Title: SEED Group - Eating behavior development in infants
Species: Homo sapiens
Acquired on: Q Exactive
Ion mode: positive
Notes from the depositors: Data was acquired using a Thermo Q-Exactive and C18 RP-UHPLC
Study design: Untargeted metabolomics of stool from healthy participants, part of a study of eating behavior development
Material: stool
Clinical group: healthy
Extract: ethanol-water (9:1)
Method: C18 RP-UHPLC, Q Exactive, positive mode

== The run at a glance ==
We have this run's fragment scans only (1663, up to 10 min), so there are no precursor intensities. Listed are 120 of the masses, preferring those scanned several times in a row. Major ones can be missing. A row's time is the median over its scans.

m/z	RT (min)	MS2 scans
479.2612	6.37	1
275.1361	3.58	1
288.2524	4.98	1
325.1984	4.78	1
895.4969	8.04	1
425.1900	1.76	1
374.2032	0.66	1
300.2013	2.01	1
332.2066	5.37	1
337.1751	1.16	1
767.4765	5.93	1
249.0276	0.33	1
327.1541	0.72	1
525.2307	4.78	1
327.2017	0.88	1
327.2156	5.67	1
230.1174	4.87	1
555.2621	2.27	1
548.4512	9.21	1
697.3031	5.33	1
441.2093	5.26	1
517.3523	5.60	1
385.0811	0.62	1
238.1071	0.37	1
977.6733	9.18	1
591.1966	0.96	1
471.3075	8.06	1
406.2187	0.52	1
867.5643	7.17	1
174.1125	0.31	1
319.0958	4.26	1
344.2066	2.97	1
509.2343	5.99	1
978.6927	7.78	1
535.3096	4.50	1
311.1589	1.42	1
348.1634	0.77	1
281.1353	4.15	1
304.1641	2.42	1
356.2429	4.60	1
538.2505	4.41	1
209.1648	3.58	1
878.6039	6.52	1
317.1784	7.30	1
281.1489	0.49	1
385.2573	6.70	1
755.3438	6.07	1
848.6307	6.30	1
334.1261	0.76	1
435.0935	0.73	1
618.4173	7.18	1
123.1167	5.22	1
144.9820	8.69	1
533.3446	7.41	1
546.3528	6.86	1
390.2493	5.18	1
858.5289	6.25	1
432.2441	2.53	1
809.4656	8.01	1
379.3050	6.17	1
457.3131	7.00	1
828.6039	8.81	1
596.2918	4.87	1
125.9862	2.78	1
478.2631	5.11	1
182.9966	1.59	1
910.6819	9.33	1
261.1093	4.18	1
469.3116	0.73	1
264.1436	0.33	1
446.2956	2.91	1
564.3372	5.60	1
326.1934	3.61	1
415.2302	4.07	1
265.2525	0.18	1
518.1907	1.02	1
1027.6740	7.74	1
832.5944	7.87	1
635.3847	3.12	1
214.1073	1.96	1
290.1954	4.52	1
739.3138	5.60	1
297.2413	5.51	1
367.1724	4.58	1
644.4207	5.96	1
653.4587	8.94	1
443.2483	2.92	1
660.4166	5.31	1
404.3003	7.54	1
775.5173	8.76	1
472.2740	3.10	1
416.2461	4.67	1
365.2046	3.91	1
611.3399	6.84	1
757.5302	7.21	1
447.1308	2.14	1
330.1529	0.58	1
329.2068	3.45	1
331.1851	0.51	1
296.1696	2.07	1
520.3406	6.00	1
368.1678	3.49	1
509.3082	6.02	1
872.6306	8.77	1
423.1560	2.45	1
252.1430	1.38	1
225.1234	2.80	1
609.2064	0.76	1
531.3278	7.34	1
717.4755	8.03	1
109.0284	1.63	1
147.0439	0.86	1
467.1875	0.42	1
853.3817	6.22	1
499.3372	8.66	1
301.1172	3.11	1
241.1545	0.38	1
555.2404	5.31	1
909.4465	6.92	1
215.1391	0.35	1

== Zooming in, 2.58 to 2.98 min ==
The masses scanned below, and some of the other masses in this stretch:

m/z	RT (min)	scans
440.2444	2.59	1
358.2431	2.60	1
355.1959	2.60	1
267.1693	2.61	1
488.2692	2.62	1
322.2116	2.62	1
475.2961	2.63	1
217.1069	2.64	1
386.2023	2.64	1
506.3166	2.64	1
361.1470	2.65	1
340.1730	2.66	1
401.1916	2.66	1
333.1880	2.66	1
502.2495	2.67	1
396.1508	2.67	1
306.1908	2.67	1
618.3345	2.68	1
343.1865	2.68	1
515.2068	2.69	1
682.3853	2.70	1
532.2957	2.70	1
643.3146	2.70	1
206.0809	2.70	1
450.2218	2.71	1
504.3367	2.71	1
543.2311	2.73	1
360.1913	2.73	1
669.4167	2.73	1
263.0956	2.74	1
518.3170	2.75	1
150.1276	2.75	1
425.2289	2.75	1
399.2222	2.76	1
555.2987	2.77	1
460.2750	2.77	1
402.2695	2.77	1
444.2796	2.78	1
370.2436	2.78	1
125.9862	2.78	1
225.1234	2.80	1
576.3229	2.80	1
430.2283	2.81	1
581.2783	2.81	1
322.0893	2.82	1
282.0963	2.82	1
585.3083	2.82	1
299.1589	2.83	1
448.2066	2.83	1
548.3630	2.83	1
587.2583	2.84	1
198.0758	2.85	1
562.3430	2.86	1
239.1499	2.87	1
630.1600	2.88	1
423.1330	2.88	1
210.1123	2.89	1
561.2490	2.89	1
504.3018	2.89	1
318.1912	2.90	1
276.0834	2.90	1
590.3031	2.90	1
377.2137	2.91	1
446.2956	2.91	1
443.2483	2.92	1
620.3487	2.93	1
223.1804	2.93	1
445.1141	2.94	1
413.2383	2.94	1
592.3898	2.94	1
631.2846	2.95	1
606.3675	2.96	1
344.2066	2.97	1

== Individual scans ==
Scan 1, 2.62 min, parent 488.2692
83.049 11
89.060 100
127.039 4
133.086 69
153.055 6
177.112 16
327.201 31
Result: C20H42NO12+; most likely C20H38O12 as [M+NH4]+. No structure assigned. Estimated probability 0.84.
Peak formulas, by exact mass: m/z 83.049 C5H7O+; m/z 89.060 C4H9O2+; m/z 127.039 C6H7O3+; m/z 153.055 C8H9O3+; m/z 177.112 C8H17O4+; m/z 327.201 C14H31O8+ (loss of C6H11NO4)

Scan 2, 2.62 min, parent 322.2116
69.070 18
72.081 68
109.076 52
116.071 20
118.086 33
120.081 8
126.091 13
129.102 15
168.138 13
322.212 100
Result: Tentative composition C17H28N3O3+. Estimated probability 0.63.
Peak formulas, by exact mass: m/z 69.070 C5H9+; m/z 72.081 C4H10N+; m/z 109.076 C6H9N2+; m/z 116.071 C5H10NO2+; m/z 118.086 C5H12NO2+; m/z 120.081 C8H10N+; m/z 126.091 C7H12NO+ (loss of C10H16N2O2); m/z 129.102 C6H13N2O+ (loss of C11H15NO2); m/z 168.138 C10H18NO+ (loss of C7H10N2O2); m/z 322.212 precursor

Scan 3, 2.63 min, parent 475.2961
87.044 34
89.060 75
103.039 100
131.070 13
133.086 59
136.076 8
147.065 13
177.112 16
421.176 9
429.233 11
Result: Fragments with one fitting formula: 136.076 C8H10NO+, 131.070 C6H11O3+, 103.039 C4H7O3+, 89.060 C4H9O2+, 87.044 C4H7O2+. Often a marker: 89.060 (polyethylene glycol unit); isomers are possible.

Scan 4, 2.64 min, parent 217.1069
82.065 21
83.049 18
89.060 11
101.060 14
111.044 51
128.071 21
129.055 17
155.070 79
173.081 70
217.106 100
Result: [M+H]+ of C10H16O5; best candidate, uncertain: Lactone G (AA-DEG), O=C1CCCCC(=O)OCCOCCO1. Estimated probability 0.59.
Peak formulas, by exact mass: m/z 83.049 C5H7O+ (loss of C5H10O4); m/z 89.060 C4H9O2+ (loss of C6H8O3); m/z 101.060 C5H9O2+ (loss of C5H8O3); m/z 111.044 C6H7O2+ (loss of C4H10O3); m/z 129.055 C6H9O3+ (loss of C4H8O2); m/z 155.070 C8H11O3+ (loss of C2H6O2); m/z 173.081 C8H13O4+ (loss of C2H4O); m/z 217.106 precursor
Ranked candidates for C10H16O5 [M+H]+: Lactone G (AA-DEG), O=C1CCCCC(=O)OCCOCCO1 (0.59); none of these (0.41)

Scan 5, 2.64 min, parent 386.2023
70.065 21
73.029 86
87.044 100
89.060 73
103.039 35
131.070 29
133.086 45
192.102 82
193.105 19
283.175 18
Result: The ion is C15H32NO10+. Estimated probability 0.94.
Peak formulas, by exact mass: m/z 73.029 C3H5O2+; m/z 87.044 C4H7O2+; m/z 89.060 C4H9O2+; m/z 103.039 C4H7O3+; m/z 131.070 C6H11O3+; m/z 192.102 C11H14NO2+; m/z 283.175 C12H27O7+ (loss of C3H5NO3)

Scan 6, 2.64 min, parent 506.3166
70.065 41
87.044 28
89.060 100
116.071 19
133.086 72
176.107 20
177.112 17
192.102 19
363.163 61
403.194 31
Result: Tentative composition C21H48NO12+. Estimated probability 0.68.
Peak formulas, by exact mass: m/z 87.044 C4H7O2+; m/z 89.060 C4H9O2+; m/z 176.107 C11H14NO+; m/z 177.112 C8H17O4+; m/z 192.102 C11H14NO2+

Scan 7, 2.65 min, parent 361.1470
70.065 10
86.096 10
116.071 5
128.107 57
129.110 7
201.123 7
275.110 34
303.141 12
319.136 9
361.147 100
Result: Precursor loses C2H2O to 319.136. Fragments with one fitting formula: 128.107 C7H14NO+, 116.071 C5H10NO2+, 86.096 C5H12N+, 70.065 C4H8N+. Often a marker: 86.096 (leucine or isoleucine immonium), 70.065 (proline immonium); isomers are possible.

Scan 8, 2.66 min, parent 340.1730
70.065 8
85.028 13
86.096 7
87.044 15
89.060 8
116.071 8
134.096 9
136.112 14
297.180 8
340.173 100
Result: Tentative composition C17H26NO6+. A better scan would help confirm this. Estimated probability 0.77.
Peak formulas, by exact mass: m/z 70.065 C4H8N+; m/z 85.028 C4H5O2+; m/z 86.096 C5H12N+; m/z 87.044 C4H7O2+; m/z 89.060 C4H9O2+; m/z 116.071 C5H10NO2+; m/z 134.096 C9H12N+; m/z 136.112 C9H14N+; m/z 340.173 precursor

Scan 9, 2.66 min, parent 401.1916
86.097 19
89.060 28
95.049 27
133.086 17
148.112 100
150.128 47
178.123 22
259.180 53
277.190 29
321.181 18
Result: Fragments with one fitting formula: 150.128 C10H16N+, 148.112 C10H14N+, 95.049 C6H7O+, 89.060 C4H9O2+, 86.097 C5H12N+. Often a marker: 89.060 (polyethylene glycol unit), 86.097 (leucine or isoleucine immonium); isomers are possible. Ranked ion formulas (unconfirmed): C18H29N2O8+ 0.47.

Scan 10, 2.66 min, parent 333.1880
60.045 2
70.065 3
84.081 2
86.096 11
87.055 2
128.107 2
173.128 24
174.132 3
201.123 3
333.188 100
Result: Fragments with one fitting formula: 173.128 C8H17N2O2+, 128.107 C7H14NO+, 87.055 C3H7N2O+, 86.096 C5H12N+, 84.081 C5H10N+, 70.065 C4H8N+, 60.045 C2H6NO+. Often a marker: 86.096 (leucine or isoleucine immonium); isomers are possible. Ranked ion formulas (unconfirmed): C12H25N6O5+ 0.12.

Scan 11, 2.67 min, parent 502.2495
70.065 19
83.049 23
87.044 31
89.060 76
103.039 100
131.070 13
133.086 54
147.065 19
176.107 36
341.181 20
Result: Tentative composition C20H40NO13+. Estimated probability 0.52.
Peak formulas, by exact mass: m/z 70.065 C4H8N+; m/z 83.049 C5H7O+; m/z 87.044 C4H7O2+; m/z 89.060 C4H9O2+; m/z 103.039 C4H7O3+; m/z 131.070 C6H11O3+; m/z 147.065 C6H11O4+; m/z 176.107 C11H14NO+; m/z 341.181 C14H29O9+ (loss of C6H11NO4)

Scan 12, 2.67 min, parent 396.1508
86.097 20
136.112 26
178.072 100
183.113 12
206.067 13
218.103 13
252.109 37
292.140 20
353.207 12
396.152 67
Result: Fragments with one fitting formula: 136.112 C9H14N+, 86.097 C5H12N+. Often a marker: 86.097 (leucine or isoleucine immonium); isomers are possible.

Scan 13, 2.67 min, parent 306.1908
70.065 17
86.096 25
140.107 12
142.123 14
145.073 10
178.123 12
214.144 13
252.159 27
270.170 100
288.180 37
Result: C14H28NO6+; most likely C14H27NO6 as [M+H]+. No structure assigned. Estimated probability 0.98.
Peak formulas, by exact mass: m/z 70.065 C4H8N+; m/z 86.096 C5H12N+; m/z 140.107 C8H14NO+ (loss of C6H14O5); m/z 142.123 C8H16NO+ (loss of C6H12O5); m/z 178.123 C11H16NO+; m/z 214.144 C11H20NO3+ (loss of C3H8O3); m/z 252.159 C14H22NO3+ (loss of 3 H2O); m/z 270.170 C14H24NO4+ (loss of 2 H2O); m/z 288.180 C14H26NO5+ (loss of H2O)

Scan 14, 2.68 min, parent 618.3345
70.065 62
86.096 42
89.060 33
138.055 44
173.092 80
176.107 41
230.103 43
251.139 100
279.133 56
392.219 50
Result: Fragments with one fitting formula: 173.092 C7H13N2O3+, 138.055 C7H8NO2+, 89.060 C4H9O2+, 86.096 C5H12N+, 70.065 C4H8N+. Often a marker: 89.060 (polyethylene glycol unit), 86.096 (leucine or isoleucine immonium), 70.065 (proline immonium); isomers are possible. Ranked ion formulas (unconfirmed): C27H48N5O11+ 0.10.

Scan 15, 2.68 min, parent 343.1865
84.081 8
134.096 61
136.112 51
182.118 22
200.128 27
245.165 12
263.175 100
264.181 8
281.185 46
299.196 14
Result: Precursor loses CO2 to 299.196. Fragments with one fitting formula: 136.112 C9H14N+, 134.096 C9H12N+, 84.081 C5H10N+. Ranked ion formulas (unconfirmed): C16H27N2O6+ 0.44.

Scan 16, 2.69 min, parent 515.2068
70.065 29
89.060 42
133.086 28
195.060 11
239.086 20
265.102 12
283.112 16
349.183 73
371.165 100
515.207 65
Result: Elutes with scan 1, and the two masses fit one molecule, C20H38O12, as [M+NH4]+ there and [M+2Na-H]+ here. Without that clue: Fragments with one fitting formula: 89.060 C4H9O2+, 70.065 C4H8N+. Often a marker: 89.060 (polyethylene glycol unit), 70.065 (proline immonium); isomers are possible.

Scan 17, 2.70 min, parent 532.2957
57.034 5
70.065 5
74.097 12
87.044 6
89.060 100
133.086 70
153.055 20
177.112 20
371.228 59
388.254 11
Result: C22H46NO13+; most likely C22H42O13 as [M+NH4]+. No structure assigned. A better scan would help confirm this. Estimated probability 0.86.
Peak formulas, by exact mass: m/z 57.034 C3H5O+; m/z 87.044 C4H7O2+; m/z 89.060 C4H9O2+; m/z 153.055 C8H9O3+; m/z 177.112 C8H17O4+; m/z 371.228 C16H35O9+ (loss of C6H11NO4)
Ranked candidates for C22H42O13 [M+NH4]+: COC(=O)CCOCCOCCOCCOCCOCCOCCOCCOCCOCC(=O)O (0.21); O=CCOCCOCCOCCOCCOCCOCCOCCOCCOCCOCC(=O)O (0.11); CC(=O)OCCOCCOCCOCCOCCOCCOCCOCCOCCOCC(=O)O (0.07); none of these (0.61)

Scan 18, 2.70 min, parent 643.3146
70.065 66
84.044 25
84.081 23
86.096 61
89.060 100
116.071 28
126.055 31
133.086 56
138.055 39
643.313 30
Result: Fragments with one fitting formula: 138.055 C7H8NO2+, 126.055 C6H8NO2+, 116.071 C5H10NO2+, 89.060 C4H9O2+, 86.096 C5H12N+, 84.081 C5H10N+, 84.044 C4H6NO+, 70.065 C4H8N+. Often a marker: 89.060 (polyethylene glycol unit), 86.096 (leucine or isoleucine immonium), 84.081 (lysine or pipecolate immonium); isomers are possible.

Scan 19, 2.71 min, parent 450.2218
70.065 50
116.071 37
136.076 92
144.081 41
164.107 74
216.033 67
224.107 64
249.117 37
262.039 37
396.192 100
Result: Precursor loses 3 H2O to 396.192. Fragments with one fitting formula: 164.107 C10H14NO+, 144.081 C10H10N+, 136.076 C8H10NO+, 116.071 C5H10NO2+, 70.065 C4H8N+. Often a marker: 136.076 (tyrosine immonium), 70.065 (proline immonium); isomers are possible.

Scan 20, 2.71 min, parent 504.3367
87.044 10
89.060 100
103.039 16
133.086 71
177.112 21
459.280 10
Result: [M+NH4]+ of C22H46O11; best candidate, uncertain: CCOCCOCCOCCOCCOCCOCCOCCOCCOCCOCCO. Estimated probability 0.64.
Peak formulas, by exact mass: m/z 87.044 C4H7O2+; m/z 89.060 C4H9O2+; m/z 103.039 C4H7O3+; m/z 177.112 C8H17O4+; m/z 459.280 C20H43O11+ (loss of C2H7N)
Ranked candidates for C22H46O11 [M+NH4]+: CCOCCOCCOCCOCCOCCOCCOCCOCCOCCOCCO (0.64); OCCOCCOCCOCCOCCCCOCCOCCOCCOCCOCCO (0.03); none of these (0.33)

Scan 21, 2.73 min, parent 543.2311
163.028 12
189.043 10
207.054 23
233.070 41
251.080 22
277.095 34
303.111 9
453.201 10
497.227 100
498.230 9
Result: Tentative composition C26H36N2NaO9+. Another ion of the same compound would help confirm this. Estimated probability 0.72.
Peak formulas, by exact mass: m/z 233.070 C13H10N2NaO+; m/z 251.080 C13H12N2NaO2+; m/z 277.095 C15H14N2NaO2+; m/z 303.111 C17H16N2NaO2+; m/z 497.227 C25H34N2NaO7+ (loss of CH2O2)

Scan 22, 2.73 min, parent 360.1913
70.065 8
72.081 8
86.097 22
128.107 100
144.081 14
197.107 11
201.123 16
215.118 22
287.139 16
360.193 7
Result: C19H26N3O4+; most likely C19H25N3O4 as [M+H]+. No structure assigned. Estimated probability 0.95.
Peak formulas, by exact mass: m/z 70.065 C4H8N+; m/z 72.081 C4H10N+; m/z 86.097 C5H12N+; m/z 128.107 C7H14NO+; m/z 144.081 C10H10N+; m/z 197.107 C13H13N2+ (loss of C6H13NO4); m/z 201.123 C9H17N2O3+ (loss of C10H9NO); m/z 215.118 C13H15N2O+ (loss of C6H11NO3); m/z 287.139 C16H19N2O3+ (loss of C3H7NO); m/z 360.193 precursor

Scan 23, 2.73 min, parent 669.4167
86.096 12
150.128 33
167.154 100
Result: Fragments with one fitting formula: 167.154 C10H19N2+, 150.128 C10H16N+, 86.096 C5H12N+. Ranked ion formulas (unconfirmed): C31H61N2O13+ 0.21.

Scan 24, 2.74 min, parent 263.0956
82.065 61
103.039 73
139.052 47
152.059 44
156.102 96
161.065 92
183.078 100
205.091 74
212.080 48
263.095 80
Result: Tentative composition C12H15N4OS+. The call may need more than this one scan.

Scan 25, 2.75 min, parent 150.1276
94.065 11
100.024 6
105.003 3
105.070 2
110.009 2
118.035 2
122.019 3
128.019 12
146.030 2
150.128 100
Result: The ion is C10H16N+. Another ion of the same compound would help confirm this.

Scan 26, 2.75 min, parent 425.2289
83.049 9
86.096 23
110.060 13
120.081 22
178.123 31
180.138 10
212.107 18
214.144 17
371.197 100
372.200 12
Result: C21H33N2O7+; most likely C21H32N2O7 as [M+H]+. No structure assigned. Estimated probability 0.89.
Peak formulas, by exact mass: m/z 83.049 C5H7O+; m/z 86.096 C5H12N+; m/z 110.060 C6H8NO+; m/z 120.081 C8H10N+; m/z 178.123 C11H16NO+; m/z 180.138 C11H18NO+; m/z 212.107 C14H14NO+; m/z 214.144 C11H20NO3+; m/z 371.197 C21H27N2O4+ (loss of 3 H2O)

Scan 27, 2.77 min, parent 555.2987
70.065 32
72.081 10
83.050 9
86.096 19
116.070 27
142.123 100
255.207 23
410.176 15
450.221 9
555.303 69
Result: Fragments with one fitting formula: 142.123 C8H16NO+, 116.070 C5H10NO2+, 86.096 C5H12N+, 83.050 C5H7O+, 72.081 C4H10N+, 70.065 C4H8N+. Often a marker: 86.096 (leucine or isoleucine immonium), 70.065 (proline immonium); isomers are possible.

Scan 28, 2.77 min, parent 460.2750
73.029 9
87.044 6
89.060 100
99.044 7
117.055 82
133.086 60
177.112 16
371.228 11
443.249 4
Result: Likely COC(=O)COCCOCCOCCOCCOCCOCCOCCOCCO (C19H38O11, [M+NH4]+). Estimated probability 0.72.
Peak formulas, by exact mass: m/z 73.029 C3H5O2+; m/z 87.044 C4H7O2+; m/z 89.060 C4H9O2+; m/z 99.044 C5H7O2+; m/z 117.055 C5H9O3+; m/z 177.112 C8H17O4+; m/z 371.228 C16H35O9+ (loss of C3H7NO2); m/z 443.249 C19H39O11+ (loss of NH3)
Ranked candidates for C19H38O11 [M+NH4]+: COC(=O)COCCOCCOCCOCCOCCOCCOCCOCCO (0.72); O=C(O)CCOCCOCCOCCOCCOCCOCCOCCOCCO (0.05); none of these (0.23)

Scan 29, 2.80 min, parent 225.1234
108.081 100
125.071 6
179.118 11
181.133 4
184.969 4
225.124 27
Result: C11H17N2O3+; most likely C11H16N2O3 as [M+H]+. No structure assigned. Estimated probability 0.90.
Peak formulas, by exact mass: m/z 108.081 C7H10N+ (loss of C4H7NO3); m/z 125.071 C6H9N2O+ (loss of C5H8O2); m/z 179.118 C10H15N2O+ (loss of CH2O2); m/z 181.133 C10H17N2O+ (loss of CO2); m/z 225.124 precursor

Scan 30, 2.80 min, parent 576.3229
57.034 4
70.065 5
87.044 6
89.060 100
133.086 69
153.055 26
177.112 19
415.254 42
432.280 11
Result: Tentative composition C25H46N5O10+. Another ion of the same compound would help confirm this. Estimated probability 0.58.
Peak formulas, by exact mass: m/z 57.034 C3H5O+; m/z 70.065 C4H8N+; m/z 87.044 C4H7O2+; m/z 89.060 C4H9O2+; m/z 153.055 C8H9O3+; m/z 177.112 C8H17O4+; m/z 432.280 C19H38N5O6+ (loss of C6H8O4)

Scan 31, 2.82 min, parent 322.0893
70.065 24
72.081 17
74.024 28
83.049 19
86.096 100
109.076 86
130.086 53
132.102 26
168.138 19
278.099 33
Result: Precursor loses CO2 to 278.099. Fragments with one fitting formula: 132.102 C6H14NO2+, 130.086 C6H12NO2+, 109.076 C6H9N2+, 86.096 C5H12N+, 83.049 C5H7O+, 74.024 C2H4NO2+, 72.081 C4H10N+, 70.065 C4H8N+. Often a marker: 86.096 (leucine or isoleucine immonium), 70.065 (proline immonium); isomers are possible.

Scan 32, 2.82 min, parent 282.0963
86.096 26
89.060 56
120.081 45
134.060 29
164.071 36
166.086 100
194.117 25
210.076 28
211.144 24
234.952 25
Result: Ranked ion formulas (unconfirmed): C13H16NO6+ 0.66. The first would be C13H15NO6 as [M+H]+. Assuming C13H16NO6+: assigned ions: 210.076 C10H12NO4+, 194.117 C11H16NO2+, 166.086 C9H12NO2+, 164.071 C9H10NO2+, 134.060 C8H8NO+, 120.081 C8H10N+, 89.060 C4H9O2+, 86.096 C5H12N+.

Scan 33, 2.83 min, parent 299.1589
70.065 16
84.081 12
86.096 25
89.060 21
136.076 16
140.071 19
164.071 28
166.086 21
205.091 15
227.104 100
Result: Tentative composition C14H23N2O5+. A better scan would help confirm this. Estimated probability 0.66.
Peak formulas, by exact mass: m/z 70.065 C4H8N+; m/z 84.081 C5H10N+; m/z 86.096 C5H12N+; m/z 89.060 C4H9O2+; m/z 136.076 C8H10NO+ (loss of C6H13NO4); m/z 140.071 C7H10NO2+ (loss of C7H13NO3); m/z 164.071 C9H10NO2+ (loss of C5H13NO3); m/z 166.086 C9H12NO2+ (loss of C5H11NO3)
Ranked candidates for C14H22N2O5 [M+H]+: CCC(C)C(NC(=O)C1CO1)C(=O)N1CCCC1C(=O)O (0.07); CCC(C)C(NC(=O)C(C)=O)C(=O)N1CCCC1C(=O)O (in silico) (0.05); none of these (0.88)

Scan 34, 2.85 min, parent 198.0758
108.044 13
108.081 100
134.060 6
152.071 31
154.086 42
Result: C9H12NO4+; most likely C9H11NO4 as [M+H]+. No structure assigned. Estimated probability 0.98.
Peak formulas, by exact mass: m/z 108.044 C6H6NO+ (loss of C3H6O3); m/z 108.081 C7H10N+ (loss of C2H2O4); m/z 134.060 C8H8NO+ (loss of CH2O2 + H2O); m/z 152.071 C8H10NO2+ (loss of CH2O2); m/z 154.086 C8H12NO2+ (loss of CO2)
Ranked candidates for C9H11NO4 [M+H]+: 1-(1-carboxyethyl)-5-methylpyrrole-2-carboxylic acid, Cc1ccc(C(=O)O)n1C(C)C(=O)O (0.27); 1-(1-carboxyethyl)-2-methylpyrrole-3-carboxylic acid, Cc1c(C(=O)O)ccn1C(C)C(=O)O (0.05); 2-(1-carboxyethyl)-1-methylpyrrole-3-carboxylic acid, CC(C(=O)O)c1c(C(=O)O)ccn1C (0.04); none of these (0.64)

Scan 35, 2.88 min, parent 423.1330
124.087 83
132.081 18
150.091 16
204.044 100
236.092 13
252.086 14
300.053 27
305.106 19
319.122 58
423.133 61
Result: C18H23N4O6S+; most likely C18H22N4O6S as [M+H]+. No structure assigned. Estimated probability 0.93.
Peak formulas, by exact mass: m/z 124.087 C6H10N3+; m/z 132.081 C9H10N+; m/z 150.091 C9H12NO+; m/z 236.092 C12H14NO4+ (loss of C6H9N3O2S); m/z 252.086 C12H14NO5+ (loss of C6H9N3OS); m/z 300.053 C12H14NO6S+ (loss of C6H9N3); m/z 423.133 precursor

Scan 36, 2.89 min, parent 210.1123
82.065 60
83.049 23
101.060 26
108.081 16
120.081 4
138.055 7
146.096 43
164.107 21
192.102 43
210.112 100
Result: C11H16NO3+; most likely C11H15NO3 as [M+H]+. No structure assigned. Estimated probability 0.91.
Peak formulas, by exact mass: m/z 82.065 C5H8N+ (loss of C6H8O3); m/z 83.049 C5H7O+ (loss of C6H9NO2); m/z 101.060 C5H9O2+ (loss of C6H7NO); m/z 108.081 C7H10N+ (loss of C4H6O3); m/z 120.081 C8H10N+ (loss of C3H6O3); m/z 138.055 C7H8NO2+ (loss of C4H8O); m/z 146.096 C10H12N+ (loss of CH2O2 + H2O); m/z 164.107 C10H14NO+ (loss of CH2O2); m/z 192.102 C11H14NO2+ (loss of H2O); m/z 210.112 precursor

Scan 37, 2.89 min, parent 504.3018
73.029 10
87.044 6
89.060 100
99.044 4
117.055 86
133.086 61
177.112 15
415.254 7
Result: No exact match. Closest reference: undecaethylene glycol, OCCOCCOCCOCCOCCOCCOCCOCCOCCOCCOCCO ([M+NH4]+ 520.3328), shifted by -16.0313 (-CH4). Ion C21H46NO12+, neutral C21H42O12. The formula is firmer than the structure.
Peak formulas, by exact mass: m/z 73.029 C3H5O2+; m/z 87.044 C4H7O2+; m/z 89.060 C4H9O2+; m/z 117.055 C5H9O3+; m/z 177.112 C8H17O4+

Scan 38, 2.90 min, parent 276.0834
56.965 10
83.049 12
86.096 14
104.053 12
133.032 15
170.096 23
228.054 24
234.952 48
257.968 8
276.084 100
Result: Fragments with one fitting formula: 86.096 C5H12N+, 83.049 C5H7O+. Often a marker: 86.096 (leucine or isoleucine immonium); isomers are possible.

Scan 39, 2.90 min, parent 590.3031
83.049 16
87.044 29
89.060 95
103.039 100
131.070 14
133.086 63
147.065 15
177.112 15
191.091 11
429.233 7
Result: Fragments with one fitting formula: 131.070 C6H11O3+, 103.039 C4H7O3+, 89.060 C4H9O2+, 87.044 C4H7O2+, 83.049 C5H7O+. Often a marker: 89.060 (polyethylene glycol unit); isomers are possible. Ranked ion formulas (unconfirmed): C24H48NO15+ 0.13.

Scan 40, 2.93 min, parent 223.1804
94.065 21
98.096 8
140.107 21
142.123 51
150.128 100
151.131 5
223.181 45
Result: The ion is C13H23N2O+. Estimated probability 0.98.
Peak formulas, by exact mass: m/z 94.065 C6H8N+ (loss of C7H15NO); m/z 98.096 C6H12N+ (loss of C7H11NO); m/z 140.107 C8H14NO+ (loss of C5H9N); m/z 142.123 C8H16NO+ (loss of C5H7N); m/z 150.128 C10H16N+ (loss of C3H7NO); m/z 223.181 precursor

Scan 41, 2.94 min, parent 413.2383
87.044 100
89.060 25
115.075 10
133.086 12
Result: C18H37O10+; most likely C18H36O10 as [M+H]+. No structure assigned. Estimated probability 0.97.
Peak formulas, by exact mass: m/z 87.044 C4H7O2+; m/z 89.060 C4H9O2+; m/z 115.075 C6H11O2+
Ranked candidates for C18H36O10 [M+H]+: CC(=O)OCCOCCOCCOCCOCCOCCOCCOCCO (in silico) (0.15); OCCOCCOCCOC=COCCOCCOCCOCCOCCO (0.08); COC(=O)CCOCCOCCOCCOCCOCCOCCOCCO (0.07); none of these (0.70)

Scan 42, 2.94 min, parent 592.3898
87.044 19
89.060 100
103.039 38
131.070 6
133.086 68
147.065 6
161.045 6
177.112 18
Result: C26H58NO13+; most likely C26H54O13 as [M+NH4]+. No structure assigned. Estimated probability 0.92.
Peak formulas, by exact mass: m/z 87.044 C4H7O2+; m/z 89.060 C4H9O2+; m/z 103.039 C4H7O3+; m/z 131.070 C6H11O3+; m/z 147.065 C6H11O4+; m/z 161.045 C6H9O5+; m/z 177.112 C8H17O4+

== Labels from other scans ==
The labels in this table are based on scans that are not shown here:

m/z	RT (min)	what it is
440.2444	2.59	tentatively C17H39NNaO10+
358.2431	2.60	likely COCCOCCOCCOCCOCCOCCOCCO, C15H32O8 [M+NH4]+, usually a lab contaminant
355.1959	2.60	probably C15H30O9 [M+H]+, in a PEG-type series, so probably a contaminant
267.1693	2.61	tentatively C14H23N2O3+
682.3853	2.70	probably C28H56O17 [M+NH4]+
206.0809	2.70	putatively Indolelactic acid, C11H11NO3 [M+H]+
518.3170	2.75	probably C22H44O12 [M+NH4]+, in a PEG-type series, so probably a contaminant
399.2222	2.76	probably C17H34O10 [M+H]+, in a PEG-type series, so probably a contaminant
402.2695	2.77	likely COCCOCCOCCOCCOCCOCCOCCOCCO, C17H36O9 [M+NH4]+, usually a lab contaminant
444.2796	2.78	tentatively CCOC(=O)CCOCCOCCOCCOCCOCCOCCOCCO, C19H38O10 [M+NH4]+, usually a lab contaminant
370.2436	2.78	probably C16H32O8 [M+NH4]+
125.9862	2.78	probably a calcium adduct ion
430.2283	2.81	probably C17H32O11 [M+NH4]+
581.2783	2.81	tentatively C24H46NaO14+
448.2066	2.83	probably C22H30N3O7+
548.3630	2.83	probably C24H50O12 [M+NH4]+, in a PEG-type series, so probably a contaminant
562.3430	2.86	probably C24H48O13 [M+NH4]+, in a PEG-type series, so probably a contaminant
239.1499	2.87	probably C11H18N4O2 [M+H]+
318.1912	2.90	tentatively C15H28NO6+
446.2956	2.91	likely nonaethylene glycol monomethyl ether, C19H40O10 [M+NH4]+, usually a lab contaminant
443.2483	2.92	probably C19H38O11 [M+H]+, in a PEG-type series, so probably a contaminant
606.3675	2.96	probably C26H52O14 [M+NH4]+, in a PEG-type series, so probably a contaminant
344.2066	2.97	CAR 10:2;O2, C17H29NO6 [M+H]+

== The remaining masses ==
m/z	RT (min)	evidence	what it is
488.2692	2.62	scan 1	probably C20H38O12 [M+NH4]+, in a PEG-type series, so probably a contaminant
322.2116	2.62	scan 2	tentatively C17H28N3O3+
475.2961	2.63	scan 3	not assigned
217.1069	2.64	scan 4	tentatively Lactone G (AA-DEG), C10H16O5 [M+H]+, usually a lab contaminant
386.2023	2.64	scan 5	C15H32NO10+
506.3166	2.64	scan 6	tentatively C21H48NO12+
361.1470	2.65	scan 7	not assigned
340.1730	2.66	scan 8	tentatively C17H26NO6+
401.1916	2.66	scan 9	not assigned
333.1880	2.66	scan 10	not assigned
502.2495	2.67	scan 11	tentatively C20H40NO13+
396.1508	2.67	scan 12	not assigned
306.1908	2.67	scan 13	probably C14H27NO6 [M+H]+
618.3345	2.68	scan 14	not assigned
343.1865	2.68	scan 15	not assigned
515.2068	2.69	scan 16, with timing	probably [M+2Na-H]+ of the molecule that gives 488.2692 (C20H38O12), in a PEG-type series, so probably a contaminant
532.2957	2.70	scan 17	probably C22H42O13 [M+NH4]+, in a PEG-type series, so probably a contaminant
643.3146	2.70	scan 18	not assigned
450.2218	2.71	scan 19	not assigned
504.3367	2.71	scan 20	tentatively CCOCCOCCOCCOCCOCCOCCOCCOCCOCCOCCO, C22H46O11 [M+NH4]+, usually a lab contaminant
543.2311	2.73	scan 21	tentatively C26H36N2NaO9+
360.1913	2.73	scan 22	probably C19H25N3O4 [M+H]+
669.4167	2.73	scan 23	not assigned
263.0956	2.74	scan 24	tentatively C12H15N4OS+
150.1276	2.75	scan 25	probably C10H16N+
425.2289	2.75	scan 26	probably C21H32N2O7 [M+H]+
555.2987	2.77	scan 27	not assigned
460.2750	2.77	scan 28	likely COC(=O)COCCOCCOCCOCCOCCOCCOCCOCCO, C19H38O11 [M+NH4]+, usually a lab contaminant
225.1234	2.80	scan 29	probably C11H16N2O3 [M+H]+
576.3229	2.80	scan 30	tentatively C25H46N5O10+
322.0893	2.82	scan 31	not assigned
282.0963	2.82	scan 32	not assigned
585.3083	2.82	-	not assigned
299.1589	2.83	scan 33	tentatively C14H23N2O5+
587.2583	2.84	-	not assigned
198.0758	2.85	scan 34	probably C9H11NO4 [M+H]+
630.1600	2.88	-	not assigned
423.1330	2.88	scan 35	probably C18H22N4O6S [M+H]+
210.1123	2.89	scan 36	probably C11H15NO3 [M+H]+
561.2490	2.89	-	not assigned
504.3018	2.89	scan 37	probably C21H42O12 [M+NH4]+
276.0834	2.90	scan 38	not assigned
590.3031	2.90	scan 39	not assigned
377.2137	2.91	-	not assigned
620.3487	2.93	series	likely an ethoxylated polymer, one of a series with steps of C2H4O
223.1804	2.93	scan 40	C13H23N2O+
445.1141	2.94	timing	probably [M+Na]+ of the molecule that gives 423.1330 (C18H22N4O6S)
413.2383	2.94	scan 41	probably C18H36O10 [M+H]+
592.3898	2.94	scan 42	probably C26H54O13 [M+NH4]+, in a PEG-type series, so probably a contaminant
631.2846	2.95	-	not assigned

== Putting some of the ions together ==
- At 2.62 min, 2 masses probably come from one molecule, C20H38O12, in a PEG-type series, so probably a contaminant: 488.2692 [M+NH4]+ and 515.2068 [M+2Na-H]+.
- At 2.88 min, 2 masses probably come from one molecule, C18H22N4O6S: 423.1330 [M+H]+ and 445.1141 [M+Na]+.